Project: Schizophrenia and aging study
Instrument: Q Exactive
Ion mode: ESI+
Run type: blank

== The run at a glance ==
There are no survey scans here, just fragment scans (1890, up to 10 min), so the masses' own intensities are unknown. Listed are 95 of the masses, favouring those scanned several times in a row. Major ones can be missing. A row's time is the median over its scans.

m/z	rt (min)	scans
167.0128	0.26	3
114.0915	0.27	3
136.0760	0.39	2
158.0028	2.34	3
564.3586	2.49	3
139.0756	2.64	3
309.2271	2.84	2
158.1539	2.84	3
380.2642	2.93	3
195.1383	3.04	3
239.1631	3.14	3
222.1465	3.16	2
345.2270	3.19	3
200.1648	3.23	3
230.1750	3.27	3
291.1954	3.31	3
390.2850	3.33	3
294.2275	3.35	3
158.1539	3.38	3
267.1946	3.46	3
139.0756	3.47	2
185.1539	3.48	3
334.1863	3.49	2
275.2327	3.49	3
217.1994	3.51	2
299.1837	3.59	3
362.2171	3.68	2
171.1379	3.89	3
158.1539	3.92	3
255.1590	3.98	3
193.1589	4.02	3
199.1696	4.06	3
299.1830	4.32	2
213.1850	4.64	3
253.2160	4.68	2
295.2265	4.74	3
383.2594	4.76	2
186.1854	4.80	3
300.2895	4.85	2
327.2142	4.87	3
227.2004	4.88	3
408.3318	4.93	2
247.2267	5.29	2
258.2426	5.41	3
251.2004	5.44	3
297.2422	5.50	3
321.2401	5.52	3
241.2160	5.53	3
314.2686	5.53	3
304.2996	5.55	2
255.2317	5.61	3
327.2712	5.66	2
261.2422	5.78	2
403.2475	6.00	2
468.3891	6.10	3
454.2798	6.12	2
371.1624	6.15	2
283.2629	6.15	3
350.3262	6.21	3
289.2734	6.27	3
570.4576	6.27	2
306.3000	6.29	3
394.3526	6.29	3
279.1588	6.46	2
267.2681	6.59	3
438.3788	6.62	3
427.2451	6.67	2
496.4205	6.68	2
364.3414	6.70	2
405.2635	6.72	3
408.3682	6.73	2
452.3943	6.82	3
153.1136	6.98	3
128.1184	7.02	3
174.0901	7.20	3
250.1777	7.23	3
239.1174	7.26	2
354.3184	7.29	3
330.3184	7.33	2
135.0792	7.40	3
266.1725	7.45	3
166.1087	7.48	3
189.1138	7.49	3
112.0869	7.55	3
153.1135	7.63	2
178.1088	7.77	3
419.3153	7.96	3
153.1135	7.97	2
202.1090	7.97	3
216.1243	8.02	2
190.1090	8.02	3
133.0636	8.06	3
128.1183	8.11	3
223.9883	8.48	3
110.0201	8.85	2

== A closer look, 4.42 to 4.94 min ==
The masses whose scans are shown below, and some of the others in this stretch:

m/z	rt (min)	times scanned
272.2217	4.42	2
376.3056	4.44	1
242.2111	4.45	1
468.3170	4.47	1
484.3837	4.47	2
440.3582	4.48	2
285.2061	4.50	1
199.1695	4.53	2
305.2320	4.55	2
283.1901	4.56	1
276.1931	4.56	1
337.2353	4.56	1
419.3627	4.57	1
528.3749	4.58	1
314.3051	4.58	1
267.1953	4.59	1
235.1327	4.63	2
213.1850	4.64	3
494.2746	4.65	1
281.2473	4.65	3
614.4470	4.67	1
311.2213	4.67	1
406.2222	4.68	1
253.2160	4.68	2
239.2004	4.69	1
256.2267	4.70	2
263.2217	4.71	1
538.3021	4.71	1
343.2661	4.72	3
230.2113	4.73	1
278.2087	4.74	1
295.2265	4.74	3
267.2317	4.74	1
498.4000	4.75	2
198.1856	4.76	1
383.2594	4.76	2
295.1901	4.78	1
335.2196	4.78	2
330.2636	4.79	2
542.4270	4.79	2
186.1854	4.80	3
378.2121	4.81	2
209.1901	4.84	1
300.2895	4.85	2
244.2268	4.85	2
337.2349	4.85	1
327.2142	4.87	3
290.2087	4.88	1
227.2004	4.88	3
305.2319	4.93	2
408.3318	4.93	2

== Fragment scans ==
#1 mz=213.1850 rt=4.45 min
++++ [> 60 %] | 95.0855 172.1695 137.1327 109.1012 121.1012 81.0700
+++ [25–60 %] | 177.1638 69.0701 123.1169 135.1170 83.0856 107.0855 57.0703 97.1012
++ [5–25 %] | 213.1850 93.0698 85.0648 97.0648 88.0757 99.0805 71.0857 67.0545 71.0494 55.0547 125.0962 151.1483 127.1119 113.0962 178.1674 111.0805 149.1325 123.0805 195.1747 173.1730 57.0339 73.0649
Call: Likely formula C13H24O2 ([M+H]+, ion C13H25O2+).
Fragment ions: 213.1850 = C13H25O2+ (precursor); 195.1747 = C13H23O+ loss of H2O; 177.1638 = C13H21+ loss of 2 H2O; 151.1483 = C11H19+ loss of C2H6O2; 149.1325 = C11H17+; 137.1327 = C10H17+ loss of C3H8O2; 135.1170 = C10H15+; 127.1119 = C8H15O+ loss of C5H10O; 125.0962 = C8H13O+ loss of C5H12O; 113.0962 = C7H13O+ loss of C6H12O; 111.0805 = C7H11O+ loss of C6H14O; 109.1012 = C8H13+ loss of C5H12O2; 107.0855 = C8H11+; 99.0805 = C6H11O+ loss of C7H14O; 97.1012 = C7H13+ loss of C6H12O2; 97.0648 = C6H9O+ loss of C7H16O; 95.0855 = C7H11+ loss of C6H14O2; 93.0698 = C7H9+; 85.0648 = C5H9O+ loss of C8H16O; 83.0856 = C6H11+ loss of C7H14O2; 81.0700 = C6H9+ loss of C7H16O2; 73.0649 = C4H9O+ loss of C9H16O; 71.0857 = C5H11+ loss of C8H14O2; 71.0494 = C4H7O+ loss of C9H18O; 69.0701 = C5H9+ loss of C8H16O2; 67.0545 = C5H7+ loss of C8H18O2; 57.0703 = C4H9+ loss of C9H16O2; 57.0339 = C3H5O+ loss of C10H20O; 55.0547 = C4H7+ loss of C9H18O2

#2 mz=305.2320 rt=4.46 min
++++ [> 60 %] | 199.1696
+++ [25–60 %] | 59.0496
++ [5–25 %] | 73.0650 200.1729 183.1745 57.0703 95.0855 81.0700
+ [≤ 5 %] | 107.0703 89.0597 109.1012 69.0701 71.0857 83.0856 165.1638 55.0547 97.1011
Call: Likely formula C16H32O5 ([M+H]+, ion C16H33O5+).
Possible structures for C16H32O5 [M+H]+ (probability): 0.19 2-[2-(2-hydroxyethoxy)ethoxy]ethyl decanoate, CCCCCCCCCC(=O)OCCOCCOCCO; 0.81 something else
Fragment ions: 199.1696 = C12H23O2+ loss of C4H10O3; 183.1745 = C12H23O+ loss of C4H10O4; 109.1012 = C8H13+; 107.0703 = C4H11O3+ loss of C12H22O2; 95.0855 = C7H11+; 89.0597 = C4H9O2+; 81.0700 = C6H9+; 73.0650 = C4H9O+; 69.0701 = C5H9+; 59.0496 = C3H7O+; 57.0703 = C4H9+

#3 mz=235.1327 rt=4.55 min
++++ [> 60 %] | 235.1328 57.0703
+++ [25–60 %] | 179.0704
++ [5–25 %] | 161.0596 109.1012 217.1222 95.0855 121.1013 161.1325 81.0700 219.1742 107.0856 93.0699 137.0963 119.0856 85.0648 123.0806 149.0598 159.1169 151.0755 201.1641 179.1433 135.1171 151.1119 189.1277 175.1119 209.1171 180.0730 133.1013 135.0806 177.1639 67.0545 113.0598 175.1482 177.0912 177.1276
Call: Ion formula C14H19O3+; adduct and structure open.
Fragment ions: 235.1328 = C14H19O3+ (precursor); 217.1222 = C14H17O2+ loss of H2O; 209.1171 = C12H17O3+ loss of C2H2; 189.1277 = C13H17O+ loss of CH2O2; 179.1433 = C12H19O+ loss of C2O2; 179.0704 = C10H11O3+ loss of C4H8; 177.1276 = C12H17O+ loss of C2H2O2; 177.0912 = C11H13O2+ loss of C3H6O; 175.1119 = C12H15O+ loss of C2H4O2; 161.1325 = C12H17+ loss of C2H2O3; 161.0596 = C10H9O2+ loss of C4H10O; 159.1169 = C12H15+ loss of C2H4O3; 151.1119 = C10H15O+ loss of C4H4O2; 151.0755 = C9H11O2+ loss of C5H8O; 149.0598 = C9H9O2+ loss of C5H10O; 137.0963 = C9H13O+ loss of C5H6O2; 135.1171 = C10H15+ loss of C4H4O3; 135.0806 = C9H11O+ loss of C5H8O2; 133.1013 = C10H13+ loss of C4H6O3; 119.0856 = C9H11+ loss of C5H8O3; 113.0598 = C6H9O2+ loss of C8H10O; 109.1012 = C8H13+ loss of C6H6O3; 107.0856 = C8H11+ loss of C6H8O3; 95.0855 = C7H11+ loss of C7H8O3; 93.0699 = C7H9+ loss of C7H10O3; 85.0648 = C5H9O+ loss of C9H10O2; 81.0700 = C6H9+ loss of C8H10O3; 67.0545 = C5H7+ loss of C9H12O3; 57.0703 = C4H9+ loss of C10H10O3

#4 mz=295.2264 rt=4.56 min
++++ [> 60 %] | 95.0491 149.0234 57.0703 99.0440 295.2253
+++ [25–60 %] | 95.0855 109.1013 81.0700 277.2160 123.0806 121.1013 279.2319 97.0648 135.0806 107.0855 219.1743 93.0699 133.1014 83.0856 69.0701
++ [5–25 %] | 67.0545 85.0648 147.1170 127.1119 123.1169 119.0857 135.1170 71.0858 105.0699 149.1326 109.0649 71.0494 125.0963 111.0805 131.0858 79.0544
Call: Ion formula C18H31O3+; adduct and structure open.
Fragment ions: 295.2253 = C18H31O3+ (precursor); 277.2160 = C18H29O2+ loss of H2O; 219.1743 = C15H23O+ loss of C3H8O2; 149.1326 = C11H17+ loss of C7H14O3; 147.1170 = C11H15+ loss of C7H16O3; 135.1170 = C10H15+ loss of C8H16O3; 135.0806 = C9H11O+ loss of C9H20O2; 133.1014 = C10H13+ loss of C8H18O3; 131.0858 = C10H11+; 127.1119 = C8H15O+ loss of C10H16O2; 125.0963 = C8H13O+ loss of C10H18O2; 119.0857 = C9H11+ loss of C9H20O3; 111.0805 = C7H11O+ loss of C11H20O2; 109.1013 = C8H13+ loss of C10H18O3; 109.0649 = C7H9O+ loss of C11H22O2; 107.0855 = C8H11+ loss of C10H20O3; 105.0699 = C8H9+ loss of C10H22O3; 99.0440 = C5H7O2+ loss of C13H24O; 97.0648 = C6H9O+ loss of C12H22O2; 95.0855 = C7H11+; 95.0491 = C6H7O+; 93.0699 = C7H9+; 85.0648 = C5H9O+; 83.0856 = C6H11+; 81.0700 = C6H9+; 79.0544 = C6H7+; 71.0858 = C5H11+; 71.0494 = C4H7O+; 69.0701 = C5H9+; 67.0545 = C5H7+; 57.0703 = C4H9+

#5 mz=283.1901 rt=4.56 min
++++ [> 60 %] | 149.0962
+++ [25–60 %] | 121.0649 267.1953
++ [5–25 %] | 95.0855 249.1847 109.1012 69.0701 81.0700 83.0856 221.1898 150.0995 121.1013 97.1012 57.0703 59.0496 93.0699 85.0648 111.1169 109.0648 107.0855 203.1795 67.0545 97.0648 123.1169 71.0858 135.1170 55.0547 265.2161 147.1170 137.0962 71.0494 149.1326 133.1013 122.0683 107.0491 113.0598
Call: Likely formula C16H26O4 ([M+H]+, ion C16H27O4+).
Fragment ions: 221.1898 = C15H25O+ loss of CH2O3; 203.1795 = C15H23+ loss of CH4O4; 149.1326 = C11H17+ loss of C5H10O4; 149.0962 = C10H13O+ loss of C6H14O3; 147.1170 = C11H15+ loss of C5H12O4; 137.0962 = C9H13O+ loss of C7H14O3; 135.1170 = C10H15+ loss of C6H12O4; 133.1013 = C10H13+ loss of C6H14O4; 121.0649 = C8H9O+ loss of C8H18O3; 113.0598 = C6H9O2+ loss of C10H18O2; 111.1169 = C8H15+ loss of C8H12O4; 109.1012 = C8H13+ loss of C8H14O4; 109.0648 = C7H9O+ loss of C9H18O3; 107.0855 = C8H11+ loss of C8H16O4; 107.0491 = C7H7O+ loss of C9H20O3; 97.1012 = C7H13+ loss of C9H14O4; 97.0648 = C6H9O+ loss of C10H18O3; 95.0855 = C7H11+ loss of C9H16O4; 93.0699 = C7H9+ loss of C9H18O4; 85.0648 = C5H9O+ loss of C11H18O3; 83.0856 = C6H11+; 81.0700 = C6H9+; 71.0858 = C5H11+; 71.0494 = C4H7O+; 69.0701 = C5H9+; 67.0545 = C5H7+; 59.0496 = C3H7O+; 57.0703 = C4H9+; 55.0547 = C4H7+

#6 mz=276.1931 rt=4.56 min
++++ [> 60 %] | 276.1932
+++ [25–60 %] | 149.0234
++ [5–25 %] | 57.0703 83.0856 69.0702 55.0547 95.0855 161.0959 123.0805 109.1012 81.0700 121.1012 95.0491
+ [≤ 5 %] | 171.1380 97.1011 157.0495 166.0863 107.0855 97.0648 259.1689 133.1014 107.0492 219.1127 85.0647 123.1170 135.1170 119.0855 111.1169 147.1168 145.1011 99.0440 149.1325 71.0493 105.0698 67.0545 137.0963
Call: Tentative composition C15H27NNaO2+. Another ion of the same compound would help confirm this.
Fragment ions: 276.1932 = C15H27NNaO2+ (precursor); 171.1380 = C10H19O2+ loss of C5H8NNa; 149.1325 = C11H17+ loss of C4H10NNaO2; 147.1168 = C11H15+; 145.1011 = C11H13+; 137.0963 = C9H13O+ loss of C6H14NNaO; 135.1170 = C10H15+ loss of C5H12NNaO2; 133.1014 = C10H13+; 119.0855 = C9H11+; 111.1169 = C8H15+ loss of C7H12NNaO2; 109.1012 = C8H13+ loss of C7H14NNaO2; 107.0855 = C8H11+ loss of C7H16NNaO2; 107.0492 = C7H7O+; 105.0698 = C8H9+; 99.0440 = C5H7O2+ loss of C10H20NNa; 97.1011 = C7H13+ loss of C8H14NNaO2; 97.0648 = C6H9O+ loss of C9H18NNaO; 95.0855 = C7H11+ loss of C8H16NNaO2; 95.0491 = C6H7O+ loss of C9H20NNaO; 85.0647 = C5H9O+ loss of C10H18NNaO; 83.0856 = C6H11+ loss of C9H16NNaO2; 81.0700 = C6H9+ loss of C9H18NNaO2; 71.0493 = C4H7O+; 69.0702 = C5H9+; 67.0545 = C5H7+; 57.0703 = C4H9+; 55.0547 = C4H7+

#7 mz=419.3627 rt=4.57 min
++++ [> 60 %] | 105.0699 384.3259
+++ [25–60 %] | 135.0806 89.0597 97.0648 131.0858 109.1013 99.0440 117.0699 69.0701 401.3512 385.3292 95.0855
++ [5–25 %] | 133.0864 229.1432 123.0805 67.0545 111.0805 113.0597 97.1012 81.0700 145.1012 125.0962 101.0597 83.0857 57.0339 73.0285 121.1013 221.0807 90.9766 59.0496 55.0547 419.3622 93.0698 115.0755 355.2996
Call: Mass differences fit H2O + NH3 to 384.3259. Small ions: 145.1012 C11H13+, 135.0806 C9H11O+, 133.0864 C6H13O3+, 131.0858 C10H11+, 125.0962 C8H13O+, 117.0699 C9H9+, 115.0755 C6H11O2+, 113.0597 C6H9O2+, 111.0805 C7H11O+, 109.1013 C8H13+, 105.0699 C8H9+, 101.0597 C5H9O2+, 99.0440 C5H7O2+, 97.1012 C7H13+, 97.0648 C6H9O+, 95.0855 C7H11+, 93.0698 C7H9+, 89.0597 C4H9O2+, 83.0857 C6H11+, 81.0700 C6H9+, 73.0285 C3H5O2+, 69.0701 C5H9+, 67.0545 C5H7+, 59.0496 C3H7O+, 57.0339 C3H5O+, 55.0547 C4H7+. Possible markers: 133.0864 (polyethylene glycol unit), 89.0597 (polyethylene glycol unit). Formula: undetermined. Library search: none.

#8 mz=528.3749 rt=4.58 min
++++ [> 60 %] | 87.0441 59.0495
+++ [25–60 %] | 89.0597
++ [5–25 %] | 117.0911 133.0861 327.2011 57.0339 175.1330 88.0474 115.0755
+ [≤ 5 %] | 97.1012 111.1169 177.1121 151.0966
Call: Small ions: 133.0861 C6H13O3+, 117.0911 C6H13O2+, 115.0755 C6H11O2+, 89.0597 C4H9O2+, 87.0441 C4H7O2+, 59.0495 C3H7O+, 57.0339 C3H5O+. Possible markers: 133.0861 (polyethylene glycol unit), 89.0597 (polyethylene glycol unit). Formula candidates: C25H54NO10+ 0.16. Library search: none.

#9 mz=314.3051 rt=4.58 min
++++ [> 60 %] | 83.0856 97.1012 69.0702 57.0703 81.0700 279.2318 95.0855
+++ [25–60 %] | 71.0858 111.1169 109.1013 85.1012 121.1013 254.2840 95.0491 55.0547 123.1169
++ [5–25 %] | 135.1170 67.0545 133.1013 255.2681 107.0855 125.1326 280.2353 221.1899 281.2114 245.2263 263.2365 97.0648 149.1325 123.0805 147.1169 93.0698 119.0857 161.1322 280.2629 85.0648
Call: Ion formula C19H40NO2+; adduct and structure open.
Fragment ions: 280.2629 = C18H34NO+; 255.2681 = C17H35O+ loss of C2H5NO; 254.2840 = C17H36N+ loss of C2H4O2; 161.1322 = C12H17+; 149.1325 = C11H17+; 147.1169 = C11H15+; 135.1170 = C10H15+; 133.1013 = C10H13+; 125.1326 = C9H17+ loss of C10H23NO2; 119.0857 = C9H11+; 111.1169 = C8H15+; 109.1013 = C8H13+; 107.0855 = C8H11+; 97.1012 = C7H13+; 97.0648 = C6H9O+; 95.0855 = C7H11+; 95.0491 = C6H7O+; 93.0698 = C7H9+; 85.1012 = C6H13+; 85.0648 = C5H9O+; 83.0856 = C6H11+; 81.0700 = C6H9+; 71.0858 = C5H11+; 69.0702 = C5H9+; 67.0545 = C5H7+; 57.0703 = C4H9+; 55.0547 = C4H7+

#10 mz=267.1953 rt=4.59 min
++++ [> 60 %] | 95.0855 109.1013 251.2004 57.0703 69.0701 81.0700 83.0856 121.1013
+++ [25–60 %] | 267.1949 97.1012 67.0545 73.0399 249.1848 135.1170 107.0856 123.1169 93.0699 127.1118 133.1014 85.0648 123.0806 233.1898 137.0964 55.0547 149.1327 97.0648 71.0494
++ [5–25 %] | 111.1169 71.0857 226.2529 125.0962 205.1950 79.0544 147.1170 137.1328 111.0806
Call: Level 3: related to FA 18:2;O, with -C2H6 (-30.0470 Da). 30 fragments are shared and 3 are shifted. Likely C16H26O3, observed as [M+H]+. The link is tentative.
Fragment ions: 267.1949 = C16H27O3+ (precursor); 249.1848 = C16H25O2+ loss of H2O; 149.1327 = C11H17+ loss of C5H10O3; 147.1170 = C11H15+ loss of C5H12O3; 137.1328 = C10H17+ loss of C6H10O3; 135.1170 = C10H15+ loss of C6H12O3; 133.1014 = C10H13+ loss of C6H14O3; 125.0962 = C8H13O+ loss of C8H14O2; 111.1169 = C8H15+ loss of C8H12O3; 111.0806 = C7H11O+ loss of C9H16O2; 109.1013 = C8H13+ loss of C8H14O3; 107.0856 = C8H11+ loss of C8H16O3; 97.1012 = C7H13+ loss of C9H14O3; 97.0648 = C6H9O+ loss of C10H18O2; 95.0855 = C7H11+ loss of C9H16O3; 93.0699 = C7H9+ loss of C9H18O3; 85.0648 = C5H9O+ loss of C11H18O2; 83.0856 = C6H11+ loss of C10H16O3; 81.0700 = C6H9+ loss of C10H18O3; 79.0544 = C6H7+ loss of C10H20O3; 71.0857 = C5H11+ loss of C11H16O3; 71.0494 = C4H7O+ loss of C12H20O2; 69.0701 = C5H9+ loss of C11H18O3; 67.0545 = C5H7+; 57.0703 = C4H9+; 55.0547 = C4H7+

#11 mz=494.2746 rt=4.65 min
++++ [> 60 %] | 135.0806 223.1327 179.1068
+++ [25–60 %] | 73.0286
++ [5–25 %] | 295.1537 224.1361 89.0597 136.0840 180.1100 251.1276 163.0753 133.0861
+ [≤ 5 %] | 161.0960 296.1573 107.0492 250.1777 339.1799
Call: Small ions: 135.0806 C9H11O+, 133.0861 C6H13O3+, 89.0597 C4H9O2+, 73.0286 C3H5O2+. Formula: undetermined. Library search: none.

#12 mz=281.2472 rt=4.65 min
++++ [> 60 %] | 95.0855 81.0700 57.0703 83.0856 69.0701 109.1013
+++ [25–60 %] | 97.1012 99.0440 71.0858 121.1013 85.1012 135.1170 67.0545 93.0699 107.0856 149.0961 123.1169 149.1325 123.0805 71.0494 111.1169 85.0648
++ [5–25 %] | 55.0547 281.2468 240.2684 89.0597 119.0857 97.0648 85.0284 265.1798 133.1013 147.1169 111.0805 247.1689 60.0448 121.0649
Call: Ion formula C18H33O2+; adduct and structure open.
Fragment ions: 281.2468 = C18H33O2+ (precursor); 149.1325 = C11H17+ loss of C7H16O2; 149.0961 = C10H13O+; 147.1169 = C11H15+; 135.1170 = C10H15+ loss of C8H18O2; 133.1013 = C10H13+; 121.0649 = C8H9O+; 119.0857 = C9H11+; 111.1169 = C8H15+ loss of C10H18O2; 111.0805 = C7H11O+ loss of C11H22O; 109.1013 = C8H13+ loss of C10H20O2; 107.0856 = C8H11+ loss of C10H22O2; 99.0440 = C5H7O2+ loss of C13H26; 97.1012 = C7H13+ loss of C11H20O2; 97.0648 = C6H9O+ loss of C12H24O; 95.0855 = C7H11+ loss of C11H22O2; 93.0699 = C7H9+ loss of C11H24O2; 85.1012 = C6H13+ loss of C12H20O2; 85.0648 = C5H9O+ loss of C13H24O; 85.0284 = C4H5O2+ loss of C14H28; 83.0856 = C6H11+ loss of C12H22O2; 81.0700 = C6H9+; 71.0858 = C5H11+; 71.0494 = C4H7O+; 69.0701 = C5H9+; 67.0545 = C5H7+; 57.0703 = C4H9+; 55.0547 = C4H7+

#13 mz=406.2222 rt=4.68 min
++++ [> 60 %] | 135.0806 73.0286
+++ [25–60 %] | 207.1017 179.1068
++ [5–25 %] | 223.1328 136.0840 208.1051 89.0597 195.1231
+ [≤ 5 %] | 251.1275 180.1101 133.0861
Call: Likely formula C22H28O6 ([M+NH4]+, ion C22H32NO6+).
Possible structures for C22H28O6 [M+NH4]+ (probability): 0.11 CC(C)(c1ccc(OCCOC=O)cc1)c1ccc(OCCOCCO)cc1 (in silico); 0.89 something else
Fragment ions: 251.1275 = C14H19O4+ loss of C8H13NO2; 223.1328 = C13H19O3+ loss of C9H13NO3; 207.1017 = C12H15O3+ loss of C10H17NO3; 195.1231 = C8H19O5+; 179.1068 = C11H15O2+; 135.0806 = C9H11O+; 73.0286 = C3H5O2+

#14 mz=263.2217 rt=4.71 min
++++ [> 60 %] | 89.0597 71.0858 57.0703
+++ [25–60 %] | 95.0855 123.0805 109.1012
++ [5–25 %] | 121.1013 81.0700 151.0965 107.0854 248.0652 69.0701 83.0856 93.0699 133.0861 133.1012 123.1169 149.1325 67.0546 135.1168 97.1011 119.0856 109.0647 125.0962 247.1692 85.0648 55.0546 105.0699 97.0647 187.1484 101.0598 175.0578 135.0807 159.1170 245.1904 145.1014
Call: Likely formula C14H30O4 ([M+H]+, ion C14H31O4+).
Fragment ions: 151.0965 = C6H15O4+ loss of C8H16; 149.1325 = C11H17+; 135.1168 = C10H15+; 133.1012 = C10H13+; 125.0962 = C8H13O+; 119.0856 = C9H11+; 109.1012 = C8H13+; 109.0647 = C7H9O+; 107.0854 = C8H11+; 105.0699 = C8H9+; 101.0598 = C5H9O2+; 97.1011 = C7H13+; 97.0647 = C6H9O+; 95.0855 = C7H11+; 93.0699 = C7H9+; 85.0648 = C5H9O+; 83.0856 = C6H11+; 81.0700 = C6H9+; 71.0858 = C5H11+ loss of C9H20O4; 69.0701 = C5H9+; 67.0546 = C5H7+; 57.0703 = C4H9+; 55.0546 = C4H7+

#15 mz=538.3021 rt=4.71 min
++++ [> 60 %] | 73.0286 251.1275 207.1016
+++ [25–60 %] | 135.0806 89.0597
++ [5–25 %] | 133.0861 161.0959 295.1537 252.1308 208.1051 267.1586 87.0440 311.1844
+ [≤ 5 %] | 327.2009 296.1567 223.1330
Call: Small ions: 135.0806 C9H11O+, 133.0861 C6H13O3+, 89.0597 C4H9O2+, 87.0440 C4H7O2+, 73.0286 C3H5O2+. Possible markers: 133.0861 (polyethylene glycol unit), 89.0597 (polyethylene glycol unit). Formula: undetermined. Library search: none.

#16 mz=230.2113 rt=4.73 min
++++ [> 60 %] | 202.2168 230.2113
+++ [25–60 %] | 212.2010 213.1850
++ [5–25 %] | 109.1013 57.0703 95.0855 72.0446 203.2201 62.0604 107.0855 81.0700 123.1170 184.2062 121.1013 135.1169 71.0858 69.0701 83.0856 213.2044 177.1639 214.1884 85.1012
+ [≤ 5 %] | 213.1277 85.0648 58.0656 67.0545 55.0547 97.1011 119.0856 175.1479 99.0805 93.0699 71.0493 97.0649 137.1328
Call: Ion formula C13H28NO2+; adduct and structure open.
Fragment ions: 230.2113 = C13H28NO2+ (precursor); 213.1850 = C13H25O2+ loss of NH3; 212.2010 = C13H26NO+ loss of H2O; 202.2168 = C12H28NO+ loss of CO; 184.2062 = C12H26N+ loss of CH2O2; 177.1639 = C13H21+ loss of 2 H2O + NH3; 135.1169 = C10H15+; 109.1013 = C8H13+; 107.0855 = C8H11+; 97.1011 = C7H13+ loss of C6H15NO2; 95.0855 = C7H11+; 85.1012 = C6H13+ loss of C7H15NO2; 85.0648 = C5H9O+ loss of C8H19NO; 83.0856 = C6H11+ loss of C7H17NO2; 81.0700 = C6H9+; 72.0446 = C3H6NO+ loss of C10H22O; 71.0858 = C5H11+ loss of C8H17NO2; 69.0701 = C5H9+ loss of C8H19NO2; 67.0545 = C5H7+; 62.0604 = C2H8NO+ loss of C11H20O; 58.0656 = C3H8N+ loss of C10H20O2; 57.0703 = C4H9+ loss of C9H19NO2; 55.0547 = C4H7+ loss of C9H21NO2

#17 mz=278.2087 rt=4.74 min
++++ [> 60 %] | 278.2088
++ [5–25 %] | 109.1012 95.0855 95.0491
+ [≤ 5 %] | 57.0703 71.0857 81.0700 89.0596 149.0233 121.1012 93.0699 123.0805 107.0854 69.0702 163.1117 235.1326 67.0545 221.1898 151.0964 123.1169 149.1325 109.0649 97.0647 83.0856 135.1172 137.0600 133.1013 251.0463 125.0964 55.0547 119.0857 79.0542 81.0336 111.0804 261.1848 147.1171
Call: Ion formula C15H29NNaO2+; adduct and structure open. Another ion of the same compound would help confirm this.
Fragment ions: 278.2088 = C15H29NNaO2+ (precursor); 221.1898 = C15H25O+; 149.1325 = C11H17+; 147.1171 = C11H15+; 135.1172 = C10H15+; 133.1013 = C10H13+; 125.0964 = C8H13O+ loss of C7H16NNaO; 119.0857 = C9H11+; 111.0804 = C7H11O+ loss of C8H18NNaO; 109.1012 = C8H13+ loss of C7H16NNaO2; 109.0649 = C7H9O+; 107.0854 = C8H11+; 97.0647 = C6H9O+ loss of C9H20NNaO; 95.0855 = C7H11+ loss of C8H18NNaO2; 95.0491 = C6H7O+; 93.0699 = C7H9+; 83.0856 = C6H11+ loss of C9H18NNaO2; 81.0700 = C6H9+ loss of C9H20NNaO2; 81.0336 = C5H5O+; 79.0542 = C6H7+; 71.0857 = C5H11+; 69.0702 = C5H9+; 67.0545 = C5H7+; 57.0703 = C4H9+; 55.0547 = C4H7+

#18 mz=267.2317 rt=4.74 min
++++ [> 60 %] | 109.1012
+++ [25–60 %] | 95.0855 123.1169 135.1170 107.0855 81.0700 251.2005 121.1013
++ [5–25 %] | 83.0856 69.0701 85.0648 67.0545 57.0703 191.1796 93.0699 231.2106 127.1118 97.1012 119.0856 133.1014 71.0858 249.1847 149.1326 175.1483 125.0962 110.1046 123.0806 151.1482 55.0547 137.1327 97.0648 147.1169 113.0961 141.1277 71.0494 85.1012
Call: Level 3: related to FA 18:1, with -CH4 (-16.0313 Da). (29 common, 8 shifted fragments) That gives C17H30O2 ([M+H]+). The scaffold is a hypothesis.
Fragment ions: 231.2106 = C17H27+ loss of 2 H2O; 151.1482 = C11H19+ loss of C6H12O2; 149.1326 = C11H17+ loss of C6H14O2; 137.1327 = C10H17+ loss of C7H14O2; 135.1170 = C10H15+ loss of C7H16O2; 133.1014 = C10H13+; 127.1118 = C8H15O+ loss of C9H16O; 125.0962 = C8H13O+ loss of C9H18O; 119.0856 = C9H11+; 113.0961 = C7H13O+ loss of C10H18O; 109.1012 = C8H13+ loss of C9H18O2; 107.0855 = C8H11+ loss of C9H20O2; 97.1012 = C7H13+ loss of C10H18O2; 97.0648 = C6H9O+ loss of C11H22O; 95.0855 = C7H11+ loss of C10H20O2; 93.0699 = C7H9+ loss of C10H22O2; 85.1012 = C6H13+ loss of C11H18O2; 85.0648 = C5H9O+ loss of C12H22O; 83.0856 = C6H11+ loss of C11H20O2; 81.0700 = C6H9+ loss of C11H22O2; 71.0858 = C5H11+ loss of C12H20O2; 71.0494 = C4H7O+ loss of C13H24O; 69.0701 = C5H9+ loss of C12H22O2; 67.0545 = C5H7+; 57.0703 = C4H9+; 55.0547 = C4H7+

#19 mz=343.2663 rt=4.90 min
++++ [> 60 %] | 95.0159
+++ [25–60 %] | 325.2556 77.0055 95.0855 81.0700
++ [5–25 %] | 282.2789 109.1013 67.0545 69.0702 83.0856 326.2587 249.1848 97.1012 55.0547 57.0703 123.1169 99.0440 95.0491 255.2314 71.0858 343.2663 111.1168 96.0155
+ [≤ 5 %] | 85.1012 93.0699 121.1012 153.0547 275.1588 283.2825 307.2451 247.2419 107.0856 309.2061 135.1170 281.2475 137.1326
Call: Tentative composition C20H39O2S+.
Possible structures for C20H38O2S [M+H]+ (probability): 0.16 CCCCCC=CCC=CCCCCCCCCS(=O)CCO (in silico); 0.84 something else
Fragment ions: 343.2663 = C20H39O2S+ (precursor); 325.2556 = C20H37OS+ loss of H2O; 307.2451 = C20H35S+ loss of 2 H2O; 255.2314 = C16H31O2+ loss of C4H8S; 111.1168 = C8H15+; 109.1013 = C8H13+; 99.0440 = C5H7O2+; 97.1012 = C7H13+; 95.0855 = C7H11+; 95.0491 = C6H7O+; 95.0159 = C2H7O2S+; 93.0699 = C7H9+; 85.1012 = C6H13+; 83.0856 = C6H11+; 81.0700 = C6H9+; 77.0055 = C2H5OS+; 71.0858 = C5H11+; 69.0702 = C5H9+; 67.0545 = C5H7+; 57.0703 = C4H9+; 55.0547 = C4H7+

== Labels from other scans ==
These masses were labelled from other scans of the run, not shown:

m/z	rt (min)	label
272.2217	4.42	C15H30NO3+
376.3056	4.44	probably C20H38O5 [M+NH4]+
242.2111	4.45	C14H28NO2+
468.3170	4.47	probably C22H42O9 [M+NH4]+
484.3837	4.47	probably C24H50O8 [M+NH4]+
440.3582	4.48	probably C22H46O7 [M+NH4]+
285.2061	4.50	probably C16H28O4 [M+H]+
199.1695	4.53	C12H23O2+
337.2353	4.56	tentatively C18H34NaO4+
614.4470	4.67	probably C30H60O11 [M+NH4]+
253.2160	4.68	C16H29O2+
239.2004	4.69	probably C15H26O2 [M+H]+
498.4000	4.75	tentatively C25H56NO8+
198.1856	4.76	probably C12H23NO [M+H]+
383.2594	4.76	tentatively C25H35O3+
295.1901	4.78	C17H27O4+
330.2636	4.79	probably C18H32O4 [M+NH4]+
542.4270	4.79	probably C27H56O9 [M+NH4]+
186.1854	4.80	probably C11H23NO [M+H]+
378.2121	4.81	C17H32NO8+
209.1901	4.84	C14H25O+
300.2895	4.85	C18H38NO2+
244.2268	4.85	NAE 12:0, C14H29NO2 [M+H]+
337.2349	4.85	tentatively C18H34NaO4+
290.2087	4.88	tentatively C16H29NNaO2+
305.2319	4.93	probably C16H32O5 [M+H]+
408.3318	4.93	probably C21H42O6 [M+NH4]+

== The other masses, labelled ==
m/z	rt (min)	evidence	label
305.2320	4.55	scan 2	probably C16H32O5 [M+H]+
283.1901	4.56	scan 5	probably C16H26O4 [M+H]+
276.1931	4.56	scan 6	tentatively C15H27NNaO2+
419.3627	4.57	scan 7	unlabelled
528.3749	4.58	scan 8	unlabelled
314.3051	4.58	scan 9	C19H40NO2+
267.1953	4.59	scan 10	probably C16H26O3 [M+H]+
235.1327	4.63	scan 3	C14H19O3+
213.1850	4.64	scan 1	probably C13H24O2 [M+H]+
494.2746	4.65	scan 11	unlabelled
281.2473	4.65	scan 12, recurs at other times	C18H33O2+ (perhaps background, or a peak's tail)
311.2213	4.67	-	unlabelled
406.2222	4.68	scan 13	probably C22H28O6 [M+NH4]+
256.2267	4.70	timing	probably [M+NH4]+ of the molecule that gives 239.2004 (C15H26O2)
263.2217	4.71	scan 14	probably C14H30O4 [M+H]+
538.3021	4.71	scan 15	unlabelled
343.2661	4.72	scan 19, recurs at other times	tentatively C20H39O2S+ (perhaps background, or a peak's tail)
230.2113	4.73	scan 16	C13H28NO2+
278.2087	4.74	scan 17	probably C15H29NNaO2+
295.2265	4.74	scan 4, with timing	probably [M+H-H2O]+ of the molecule that gives 330.2636 (C18H32O4)
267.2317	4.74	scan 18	probably C17H30O2 [M+H]+
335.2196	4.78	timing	probably [M+Na]+ of the molecule that gives 330.2636 (C18H32O4)
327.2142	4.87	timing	probably [M+Na]+ of the molecule that gives 305.2319 (C16H32O5)
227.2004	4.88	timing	probably [M+H-NH3]+ of the molecule that gives 244.2268 (NAE 12:0)

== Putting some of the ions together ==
- At 4.69 min, 2 masses probably come from one molecule, C15H26O2: 239.2004 [M+H]+ and 256.2267 [M+NH4]+.
- At 4.79 min, 3 masses probably come from one molecule, C18H32O4: 330.2636 [M+NH4]+, 335.2196 [M+Na]+ and 295.2265 [M+H-H2O]+.
- At 4.85 min, 2 masses probably come from one molecule, NAE 12:0 (C14H29NO2): 244.2268 [M+H]+ and 227.2004 [M+H-NH3]+.
- At 4.93 min, 2 masses probably come from one molecule, C16H32O5: 305.2319 [M+H]+ and 327.2142 [M+Na]+.